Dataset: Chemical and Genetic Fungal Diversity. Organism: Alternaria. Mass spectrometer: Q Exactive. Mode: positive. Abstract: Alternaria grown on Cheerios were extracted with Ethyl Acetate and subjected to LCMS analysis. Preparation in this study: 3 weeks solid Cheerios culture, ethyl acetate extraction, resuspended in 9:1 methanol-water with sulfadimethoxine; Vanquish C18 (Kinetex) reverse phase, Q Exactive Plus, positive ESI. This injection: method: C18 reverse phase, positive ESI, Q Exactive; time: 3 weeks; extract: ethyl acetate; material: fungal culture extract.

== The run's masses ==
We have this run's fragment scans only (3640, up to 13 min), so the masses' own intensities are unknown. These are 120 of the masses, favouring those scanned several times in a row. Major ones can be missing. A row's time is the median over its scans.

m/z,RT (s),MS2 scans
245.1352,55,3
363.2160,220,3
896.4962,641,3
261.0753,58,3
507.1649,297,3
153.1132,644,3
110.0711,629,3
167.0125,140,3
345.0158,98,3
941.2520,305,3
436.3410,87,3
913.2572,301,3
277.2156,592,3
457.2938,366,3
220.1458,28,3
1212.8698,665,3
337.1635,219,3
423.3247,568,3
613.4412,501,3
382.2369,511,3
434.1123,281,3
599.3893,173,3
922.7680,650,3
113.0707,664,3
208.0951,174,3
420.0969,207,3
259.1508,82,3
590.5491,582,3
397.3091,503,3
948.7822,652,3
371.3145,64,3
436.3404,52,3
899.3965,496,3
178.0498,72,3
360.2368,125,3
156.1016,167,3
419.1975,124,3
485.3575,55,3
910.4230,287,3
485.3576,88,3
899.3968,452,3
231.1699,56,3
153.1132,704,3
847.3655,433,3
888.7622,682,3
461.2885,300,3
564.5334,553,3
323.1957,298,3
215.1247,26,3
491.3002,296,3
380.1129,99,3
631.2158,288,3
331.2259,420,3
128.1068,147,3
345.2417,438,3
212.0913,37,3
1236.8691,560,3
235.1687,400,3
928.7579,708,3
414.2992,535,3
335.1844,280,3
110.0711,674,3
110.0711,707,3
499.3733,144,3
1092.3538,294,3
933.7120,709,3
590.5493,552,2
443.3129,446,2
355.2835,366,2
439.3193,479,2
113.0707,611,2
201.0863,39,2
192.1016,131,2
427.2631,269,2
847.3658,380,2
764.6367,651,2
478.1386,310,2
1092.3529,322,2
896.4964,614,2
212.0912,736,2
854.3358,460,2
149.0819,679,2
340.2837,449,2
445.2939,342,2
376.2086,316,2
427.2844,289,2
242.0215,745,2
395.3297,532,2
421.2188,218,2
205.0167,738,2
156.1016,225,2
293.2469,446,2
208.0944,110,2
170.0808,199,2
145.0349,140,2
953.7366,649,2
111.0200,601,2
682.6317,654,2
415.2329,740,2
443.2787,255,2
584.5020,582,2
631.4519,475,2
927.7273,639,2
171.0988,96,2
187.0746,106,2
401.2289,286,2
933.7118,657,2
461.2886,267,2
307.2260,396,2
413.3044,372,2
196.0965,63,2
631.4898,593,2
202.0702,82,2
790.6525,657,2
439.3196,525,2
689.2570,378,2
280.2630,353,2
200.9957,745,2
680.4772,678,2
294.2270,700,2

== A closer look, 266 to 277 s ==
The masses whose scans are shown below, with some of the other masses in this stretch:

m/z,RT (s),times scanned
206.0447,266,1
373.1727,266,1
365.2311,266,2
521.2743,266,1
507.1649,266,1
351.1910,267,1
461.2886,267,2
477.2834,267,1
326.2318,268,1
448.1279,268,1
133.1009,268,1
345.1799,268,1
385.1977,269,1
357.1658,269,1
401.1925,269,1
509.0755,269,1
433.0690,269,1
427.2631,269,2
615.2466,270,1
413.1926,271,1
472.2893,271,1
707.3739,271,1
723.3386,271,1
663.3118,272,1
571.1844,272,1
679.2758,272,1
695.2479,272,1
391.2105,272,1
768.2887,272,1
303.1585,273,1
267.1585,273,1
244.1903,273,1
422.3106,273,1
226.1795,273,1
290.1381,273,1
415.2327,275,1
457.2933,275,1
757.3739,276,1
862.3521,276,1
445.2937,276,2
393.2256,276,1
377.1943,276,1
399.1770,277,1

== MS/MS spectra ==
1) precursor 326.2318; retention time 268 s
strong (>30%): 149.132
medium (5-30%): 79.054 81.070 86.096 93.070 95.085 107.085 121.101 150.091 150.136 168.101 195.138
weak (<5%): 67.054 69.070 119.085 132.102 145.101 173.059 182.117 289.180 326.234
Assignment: Ion C18H32NO4+, likely [M+H]+ of C18H31NO4; structure open. Estimated probability 0.85.
Ranked candidates for C18H31NO4 [M+H]+: N-<9,10-dihydrojasmonoyl>-(S)-isoleucine, CCCCCC1C(=O)CCC1CC(=O)NC(C(=O)O)C(C)CC (0.19) | other (0.81)
Peak assignments: 67.054: C5H7+ | 79.054: C6H7+ | 81.070: C6H9+ | 86.096: C5H12N+ | 93.070: C7H9+ | 95.085: C7H11+ | 107.085: C8H11+ | 132.102: C6H14NO2+ | 149.132: C11H17+ | 150.091: C9H12NO+ | 168.101: C9H14NO2+ | 173.059: C11H9O2+ | 195.138: C12H19O2+ | 326.234: C18H32NO4+ (precursor)

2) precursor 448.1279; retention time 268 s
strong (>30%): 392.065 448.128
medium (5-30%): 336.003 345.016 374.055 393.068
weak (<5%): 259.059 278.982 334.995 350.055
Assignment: Reads as metal adduct ion. Estimated probability 0.50.

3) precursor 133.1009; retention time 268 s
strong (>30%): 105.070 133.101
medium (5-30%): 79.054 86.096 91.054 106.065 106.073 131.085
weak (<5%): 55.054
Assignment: Ion formula C10H13+; adduct and structure open. Estimated probability 1.00.
Peak assignments: 79.054: C6H7+ (C4H6 lost) | 91.054: C7H7+ (C3H6 lost) | 105.070: C8H9+ (C2H4 lost) | 133.101: C10H13+ (precursor)

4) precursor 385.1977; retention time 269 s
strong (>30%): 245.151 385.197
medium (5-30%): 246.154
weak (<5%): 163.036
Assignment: Ion C21H30NaO5+, likely [M+Na]+ of C21H30O5; structure open. Estimated probability 0.72.
Ranked candidates for C21H30O5 [M+Na]+: Talarolutin A, CC1CC(=O)C2=C(O1)OC1(C)CCC3C(C)(C)C(O)CC(=O)C3(C)C1C2 (0.06) | CC1CC(=O)C2=C(O1)OC1(C)CCC3(O)C(C)(C)CCC(=O)C3(C)C1C2 (0.04) | other (0.90)
Peak assignments: 245.151: C14H22NaO2+ | 385.197: C21H30NaO5+ (precursor)

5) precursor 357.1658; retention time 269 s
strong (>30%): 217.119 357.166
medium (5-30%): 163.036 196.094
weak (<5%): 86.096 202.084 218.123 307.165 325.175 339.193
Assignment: Tentative composition C19H26NaO5+. A better scan would help confirm this. Estimated probability 0.83.
Peak assignments: 163.036: C7H8NaO3+ | 217.119: C12H18NaO2+ | 357.166: C19H26NaO5+ (precursor)

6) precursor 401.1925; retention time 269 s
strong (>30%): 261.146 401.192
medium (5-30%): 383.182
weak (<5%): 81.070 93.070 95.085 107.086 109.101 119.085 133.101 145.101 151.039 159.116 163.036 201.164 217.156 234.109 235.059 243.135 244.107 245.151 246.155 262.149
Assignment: Ion C21H30NaO6+, likely [M+Na]+ of C21H30O6; structure open. Estimated probability 0.95.
Peak assignments: 95.085: C7H11+ | 163.036: C7H8NaO3+ | 201.164: C15H21+ | 217.156: C13H22NaO+ | 235.059: C12H11O5+ | 243.135: C14H20NaO2+ | 261.146: C14H22NaO3+ | 383.182: C21H28NaO5+ (H2O lost) | 401.192: C21H30NaO6+ (precursor)

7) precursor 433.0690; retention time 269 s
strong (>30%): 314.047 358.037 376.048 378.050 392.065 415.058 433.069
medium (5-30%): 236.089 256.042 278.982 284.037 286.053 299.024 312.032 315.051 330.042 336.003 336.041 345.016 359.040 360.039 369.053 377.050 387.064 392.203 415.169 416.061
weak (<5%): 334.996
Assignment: Likely iron adduct ion: FeC18H21N2O7+. Estimated probability 0.57.

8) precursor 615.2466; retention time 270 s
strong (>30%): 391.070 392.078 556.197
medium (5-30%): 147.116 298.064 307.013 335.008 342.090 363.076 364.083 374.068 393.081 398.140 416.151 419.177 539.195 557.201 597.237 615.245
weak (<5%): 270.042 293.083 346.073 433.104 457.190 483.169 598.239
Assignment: Neutral losses: H2O to 597.237. Tentative formulas, best first: C30H36FN4O9+ 0.80; C30H39N4O8S+ 0.20. If right, neutral C30H35FN4O9, [M+H]+. If C30H36FN4O9+: fragments: 597.237 C30H34FN4O8+, 556.197 C29H31FNO9+, 483.169 C29H24FN2O4+, 416.151 C22H23FNO6+, 398.140 C22H21FNO5+, 392.078 C18H15FNO8+, 364.083 C17H15FNO7+, 363.076 C20H12FN2O4+, 293.083 C16H10FN4O+, 147.116 C11H15+. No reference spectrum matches.

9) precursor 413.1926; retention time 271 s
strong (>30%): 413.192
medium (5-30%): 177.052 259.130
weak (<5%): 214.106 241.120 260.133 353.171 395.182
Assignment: Ion C22H30NaO6+, likely [M+Na]+ of C22H30O6; structure open. Estimated probability 0.83.
Peak assignments: 177.052: C8H10NaO3+ | 241.120: C14H18NaO2+ | 259.130: C14H20NaO3+ | 395.182: C22H28NaO5+ (H2O lost) | 413.192: C22H30NaO6+ (precursor)

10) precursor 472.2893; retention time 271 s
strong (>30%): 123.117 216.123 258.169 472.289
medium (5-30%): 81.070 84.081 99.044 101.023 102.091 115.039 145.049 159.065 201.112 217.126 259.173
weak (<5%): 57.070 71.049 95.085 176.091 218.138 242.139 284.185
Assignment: Tentative composition C24H42NO8+. A better scan would help confirm this. Estimated probability 0.78.
Peak assignments: 81.070: C6H9+ | 84.081: C5H10N+ | 95.085: C7H11+ | 99.044: C5H7O2+ | 101.023: C4H5O3+ | 102.091: C5H12NO+ | 115.039: C5H7O3+ | 123.117: C9H15+ | 145.049: C6H9O4+ | 159.065: C7H11O4+ | 176.091: C7H14NO4+ | 201.112: C10H17O4+ | 216.123: C10H18NO4+ | 258.169: C13H24NO4+ | 472.289: C24H42NO8+ (precursor)

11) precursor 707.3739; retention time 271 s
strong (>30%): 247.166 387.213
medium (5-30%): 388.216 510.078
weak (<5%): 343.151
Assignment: Tentative formulas, best first: C39H56NaO10+ 0.44. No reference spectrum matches.

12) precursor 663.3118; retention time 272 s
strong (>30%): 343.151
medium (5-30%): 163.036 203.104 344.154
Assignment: Ion formula C36H48NaO10+; adduct and structure open. Estimated probability 0.92.
Peak assignments: 163.036: C7H8NaO3+ | 203.104: C11H16NaO2+ | 343.151: C18H24NaO5+

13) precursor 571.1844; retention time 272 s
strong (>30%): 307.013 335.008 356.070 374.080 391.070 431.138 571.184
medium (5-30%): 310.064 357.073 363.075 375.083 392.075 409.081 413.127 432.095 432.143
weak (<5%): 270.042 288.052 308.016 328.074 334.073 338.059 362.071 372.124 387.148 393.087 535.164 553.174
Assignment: Tentative formulas, best first: C27H31N4O8S+ 0.36. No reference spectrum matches.

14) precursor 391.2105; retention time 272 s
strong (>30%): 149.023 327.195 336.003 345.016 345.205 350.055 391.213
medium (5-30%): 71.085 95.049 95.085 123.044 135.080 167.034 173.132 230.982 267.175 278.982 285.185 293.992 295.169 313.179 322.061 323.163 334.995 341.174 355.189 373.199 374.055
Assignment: Appears at about the same time as scan 9, and the two masses fit one molecule, C22H30O6, as [M+Na]+ there and [M+H]+ here. The ion is then C22H31O6+.
Peak assignments: 71.085: C5H11+ | 95.049: C6H7O+ | 95.085: C7H11+ | 123.044: C7H7O2+ | 135.080: C9H11O+ | 149.023: C8H5O3+ | 167.034: C8H7O4+ | 173.132: C13H17+ | 285.185: C19H25O2+ | 295.169: C20H23O2+ | 313.179: C20H25O3+ (C2H6O3 lost) | 323.163: C21H23O3+ | 327.195: C21H27O3+ (CH2O2 + H2O lost) | 341.174: C21H25O4+ | 345.205: C21H29O4+ (CH2O2 lost) | 355.189: C22H27O4+ (2 H2O lost) | 373.199: C22H29O5+ (H2O lost) | 391.213: C22H31O6+ (precursor)

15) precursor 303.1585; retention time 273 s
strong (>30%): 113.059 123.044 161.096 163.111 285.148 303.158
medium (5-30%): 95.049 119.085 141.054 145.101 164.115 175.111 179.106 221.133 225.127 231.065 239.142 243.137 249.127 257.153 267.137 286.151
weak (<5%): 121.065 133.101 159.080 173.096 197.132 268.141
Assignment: Ion formula C18H23O4+; adduct and structure open. Estimated probability 1.00.
Peak assignments: 95.049: C6H7O+ | 113.059: C6H9O2+ | 119.085: C9H11+ | 121.065: C8H9O+ | 123.044: C7H7O2+ | 133.101: C10H13+ | 141.054: C7H9O3+ | 145.101: C11H13+ | 159.080: C11H11O+ | 161.096: C11H13O+ | 163.111: C11H15O+ | 173.096: C12H13O+ | 175.111: C12H15O+ | 179.106: C11H15O2+ | 197.132: C15H17+ | 221.133: C17H17+ | 225.127: C16H17O+ (C2H6O3 lost) | 231.065: C13H11O4+ (C5H12 lost) | 239.142: C17H19O+ (CH2O2 + H2O lost) | 243.137: C16H19O2+ (C2H4O2 lost) | 249.127: C18H17O+ (3 H2O lost) | 257.153: C17H21O2+ (CH2O2 lost) | 267.137: C18H19O2+ (2 H2O lost) | 285.148: C18H21O3+ (H2O lost) | 303.158: C18H23O4+ (precursor)

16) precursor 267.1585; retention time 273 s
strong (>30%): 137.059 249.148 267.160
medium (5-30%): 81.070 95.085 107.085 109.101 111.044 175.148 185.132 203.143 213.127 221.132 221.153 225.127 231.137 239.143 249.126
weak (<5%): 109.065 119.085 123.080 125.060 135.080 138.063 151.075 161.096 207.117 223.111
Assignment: Ion formula C15H23O4+; adduct and structure open. Estimated probability 1.00.
Peak assignments: 81.070: C6H9+ | 95.085: C7H11+ | 107.085: C8H11+ | 109.065: C7H9O+ | 109.101: C8H13+ | 111.044: C6H7O2+ | 119.085: C9H11+ | 123.080: C8H11O+ | 125.060: C7H9O2+ | 135.080: C9H11O+ | 137.059: C8H9O2+ | 161.096: C11H13O+ | 175.148: C13H19+ (C2H4O4 lost) | 185.132: C14H17+ | 203.143: C14H19O+ (CH2O2 + H2O lost) | 213.127: C15H17O+ (3 H2O lost) | 221.153: C14H21O2+ (CH2O2 lost) | 231.137: C15H19O2+ (2 H2O lost) | 249.148: C15H21O3+ (H2O lost) | 267.160: C15H23O4+ (precursor)

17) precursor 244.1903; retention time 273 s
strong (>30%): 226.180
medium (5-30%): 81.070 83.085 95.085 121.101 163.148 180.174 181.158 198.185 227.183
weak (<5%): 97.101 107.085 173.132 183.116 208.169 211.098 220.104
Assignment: Ion C13H26NO3+, likely [M+H]+ of C13H25NO3; structure open. Estimated probability 0.98. Likely class: Fatty Acyls.
Ranked candidates for C13H25NO3 [M+H]+: 13-amino-13-oxotridecanoic acid, NC(=O)CCCCCCCCCCCC(=O)O (in silico) (0.21) | other (0.79)
Peak assignments: 81.070: C6H9+ | 83.085: C6H11+ | 95.085: C7H11+ | 97.101: C7H13+ | 107.085: C8H11+ | 163.148: C12H19+ | 180.174: C12H22N+ (CH2O2 + H2O lost) | 181.158: C12H21O+ (CH5NO2 lost) | 198.185: C12H24NO+ (CH2O2 lost) | 226.180: C13H24NO2+ (H2O lost)

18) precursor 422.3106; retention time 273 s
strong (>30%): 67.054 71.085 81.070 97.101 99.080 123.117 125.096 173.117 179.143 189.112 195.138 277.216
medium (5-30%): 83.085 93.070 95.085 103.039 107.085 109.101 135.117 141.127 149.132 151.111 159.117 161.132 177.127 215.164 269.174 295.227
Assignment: Probably MG 18:1;O3, C21H40O7, as [M+NH4]+. Estimated probability 0.84.
Peak assignments: 67.054: C5H7+ | 71.085: C5H11+ | 81.070: C6H9+ | 83.085: C6H11+ | 93.070: C7H9+ | 95.085: C7H11+ | 97.101: C7H13+ | 99.080: C6H11O+ | 103.039: C4H7O3+ | 107.085: C8H11+ | 109.101: C8H13+ | 123.117: C9H15+ | 125.096: C8H13O+ | 135.117: C10H15+ | 141.127: C9H17O+ | 149.132: C11H17+ | 151.111: C10H15O+ | 159.117: C12H15+ | 161.132: C12H17+ | 173.117: C9H17O3+ | 177.127: C12H17O+ | 179.143: C12H19O+ | 189.112: C9H17O4+ | 195.138: C12H19O2+ | 215.164: C12H23O3+ | 277.216: C18H29O2+ | 295.227: C18H31O3+

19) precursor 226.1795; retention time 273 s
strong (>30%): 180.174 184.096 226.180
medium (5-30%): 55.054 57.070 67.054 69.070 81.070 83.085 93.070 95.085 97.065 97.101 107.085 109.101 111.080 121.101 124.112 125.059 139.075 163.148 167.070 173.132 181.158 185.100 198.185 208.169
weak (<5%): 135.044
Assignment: Elutes with scan 17, and together they fit one molecule, C13H25NO3, as [M+H]+ there and [M+H-H2O]+ here. So this ion is probably C13H24NO2+.
Peak assignments: 55.054: C4H7+ | 57.070: C4H9+ | 67.054: C5H7+ | 69.070: C5H9+ | 81.070: C6H9+ | 83.085: C6H11+ | 93.070: C7H9+ | 95.085: C7H11+ | 97.065: C6H9O+ | 97.101: C7H13+ | 107.085: C8H11+ | 109.101: C8H13+ | 111.080: C7H11O+ | 124.112: C8H14N+ | 125.059: C7H9O2+ | 139.075: C8H11O2+ (C5H13N lost) | 163.148: C12H19+ (CH5NO2 lost) | 173.132: C13H17+ (2 H2O + NH3 lost) | 180.174: C12H22N+ (CH2O2 lost) | 181.158: C12H21O+ (CH3NO lost) | 198.185: C12H24NO+ (CO lost) | 208.169: C13H22NO+ (H2O lost) | 226.180: C13H24NO2+ (precursor)

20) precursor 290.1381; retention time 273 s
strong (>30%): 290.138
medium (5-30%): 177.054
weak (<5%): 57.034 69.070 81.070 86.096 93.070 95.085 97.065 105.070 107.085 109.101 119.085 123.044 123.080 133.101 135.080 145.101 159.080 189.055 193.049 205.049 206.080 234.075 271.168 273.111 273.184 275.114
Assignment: Ion formula C16H20NO4+; adduct and structure open. Estimated probability 0.99.
Peak assignments: 57.034: C3H5O+ | 69.070: C5H9+ | 81.070: C6H9+ | 86.096: C5H12N+ | 93.070: C7H9+ | 95.085: C7H11+ | 97.065: C6H9O+ | 105.070: C8H9+ | 107.085: C8H11+ | 109.101: C8H13+ | 119.085: C9H11+ | 123.044: C7H7O2+ | 123.080: C8H11O+ | 133.101: C10H13+ | 135.080: C9H11O+ | 145.101: C11H13+ | 159.080: C11H11O+ | 177.054: C10H9O3+ | 189.055: C11H9O3+ | 193.049: C10H9O4+ (C6H11N lost) | 205.049: C11H9O4+ (C5H11N lost) | 206.080: C11H12NO3+ (C5H8O lost) | 234.075: C12H12NO4+ (C4H8 lost) | 273.111: C16H17O4+ (NH3 lost) | 275.114: C15H17NO4+• | 290.138: C16H20NO4+ (precursor)

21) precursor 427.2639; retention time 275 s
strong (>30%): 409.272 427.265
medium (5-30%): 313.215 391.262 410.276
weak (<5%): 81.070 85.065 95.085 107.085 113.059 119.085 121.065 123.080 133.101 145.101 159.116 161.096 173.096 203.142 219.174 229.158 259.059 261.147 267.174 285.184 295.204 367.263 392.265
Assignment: By mass alone: 145.101 C11H13+, 123.080 C8H11O+, 113.059 C6H9O2+, 95.085 C7H11+, 85.065 C5H9O+. Formula: undetermined. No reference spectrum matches.

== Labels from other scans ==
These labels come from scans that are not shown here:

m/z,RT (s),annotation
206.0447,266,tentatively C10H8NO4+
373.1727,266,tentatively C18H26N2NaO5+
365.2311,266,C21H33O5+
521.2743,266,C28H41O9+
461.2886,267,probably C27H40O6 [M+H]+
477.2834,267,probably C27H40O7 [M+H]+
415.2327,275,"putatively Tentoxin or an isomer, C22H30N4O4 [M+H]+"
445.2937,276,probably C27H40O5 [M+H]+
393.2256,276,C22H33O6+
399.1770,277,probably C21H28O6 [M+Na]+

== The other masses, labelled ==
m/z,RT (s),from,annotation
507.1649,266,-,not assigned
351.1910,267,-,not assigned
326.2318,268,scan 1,probably C18H31NO4 [M+H]+
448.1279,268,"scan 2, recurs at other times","probably a metal adduct ion (perhaps background, or a peak's tail)"
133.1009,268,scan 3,C10H13+
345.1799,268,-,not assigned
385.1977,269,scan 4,probably C21H30O5 [M+Na]+
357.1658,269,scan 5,tentatively C19H26NaO5+
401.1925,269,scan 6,probably C21H30O6 [M+Na]+
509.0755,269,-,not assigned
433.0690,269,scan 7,probably an iron adduct ion
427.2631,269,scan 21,not assigned
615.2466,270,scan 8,not assigned
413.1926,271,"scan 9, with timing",probably [M+Na]+ of the molecule that gives 391.2105 (C22H30O6)
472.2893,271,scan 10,tentatively C24H42NO8+
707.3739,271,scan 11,not assigned
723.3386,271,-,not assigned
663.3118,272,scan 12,C36H48NaO10+
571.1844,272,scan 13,not assigned
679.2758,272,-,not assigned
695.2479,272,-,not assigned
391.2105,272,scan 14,probably C22H30O6 [M+H]+
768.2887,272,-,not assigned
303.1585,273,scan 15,C18H23O4+
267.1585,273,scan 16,C15H23O4+
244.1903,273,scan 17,probably C13H25NO3 [M+H]+
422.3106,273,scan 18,"likely MG 18:1;O3, C21H40O7 [M+NH4]+"
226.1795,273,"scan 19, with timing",probably [M+H-H2O]+ of the molecule that gives 244.1903 (C13H25NO3)
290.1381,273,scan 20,C16H20NO4+
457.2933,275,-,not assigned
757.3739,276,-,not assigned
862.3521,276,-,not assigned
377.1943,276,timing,probably [M+H]+ of the molecule that gives 399.1770 (C21H28O6)

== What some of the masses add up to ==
- At 272 s, 2 masses probably come from one molecule, C22H30O6: 391.2105 [M+H]+ and 413.1926 [M+Na]+.
- At 273 s, 2 masses probably come from one molecule, C13H25NO3: 244.1903 [M+H]+ and 226.1795 [M+H-H2O]+.
- At 277 s, 2 masses probably come from one molecule, C21H28O6: 399.1770 [M+Na]+ and 377.1943 [M+H]+.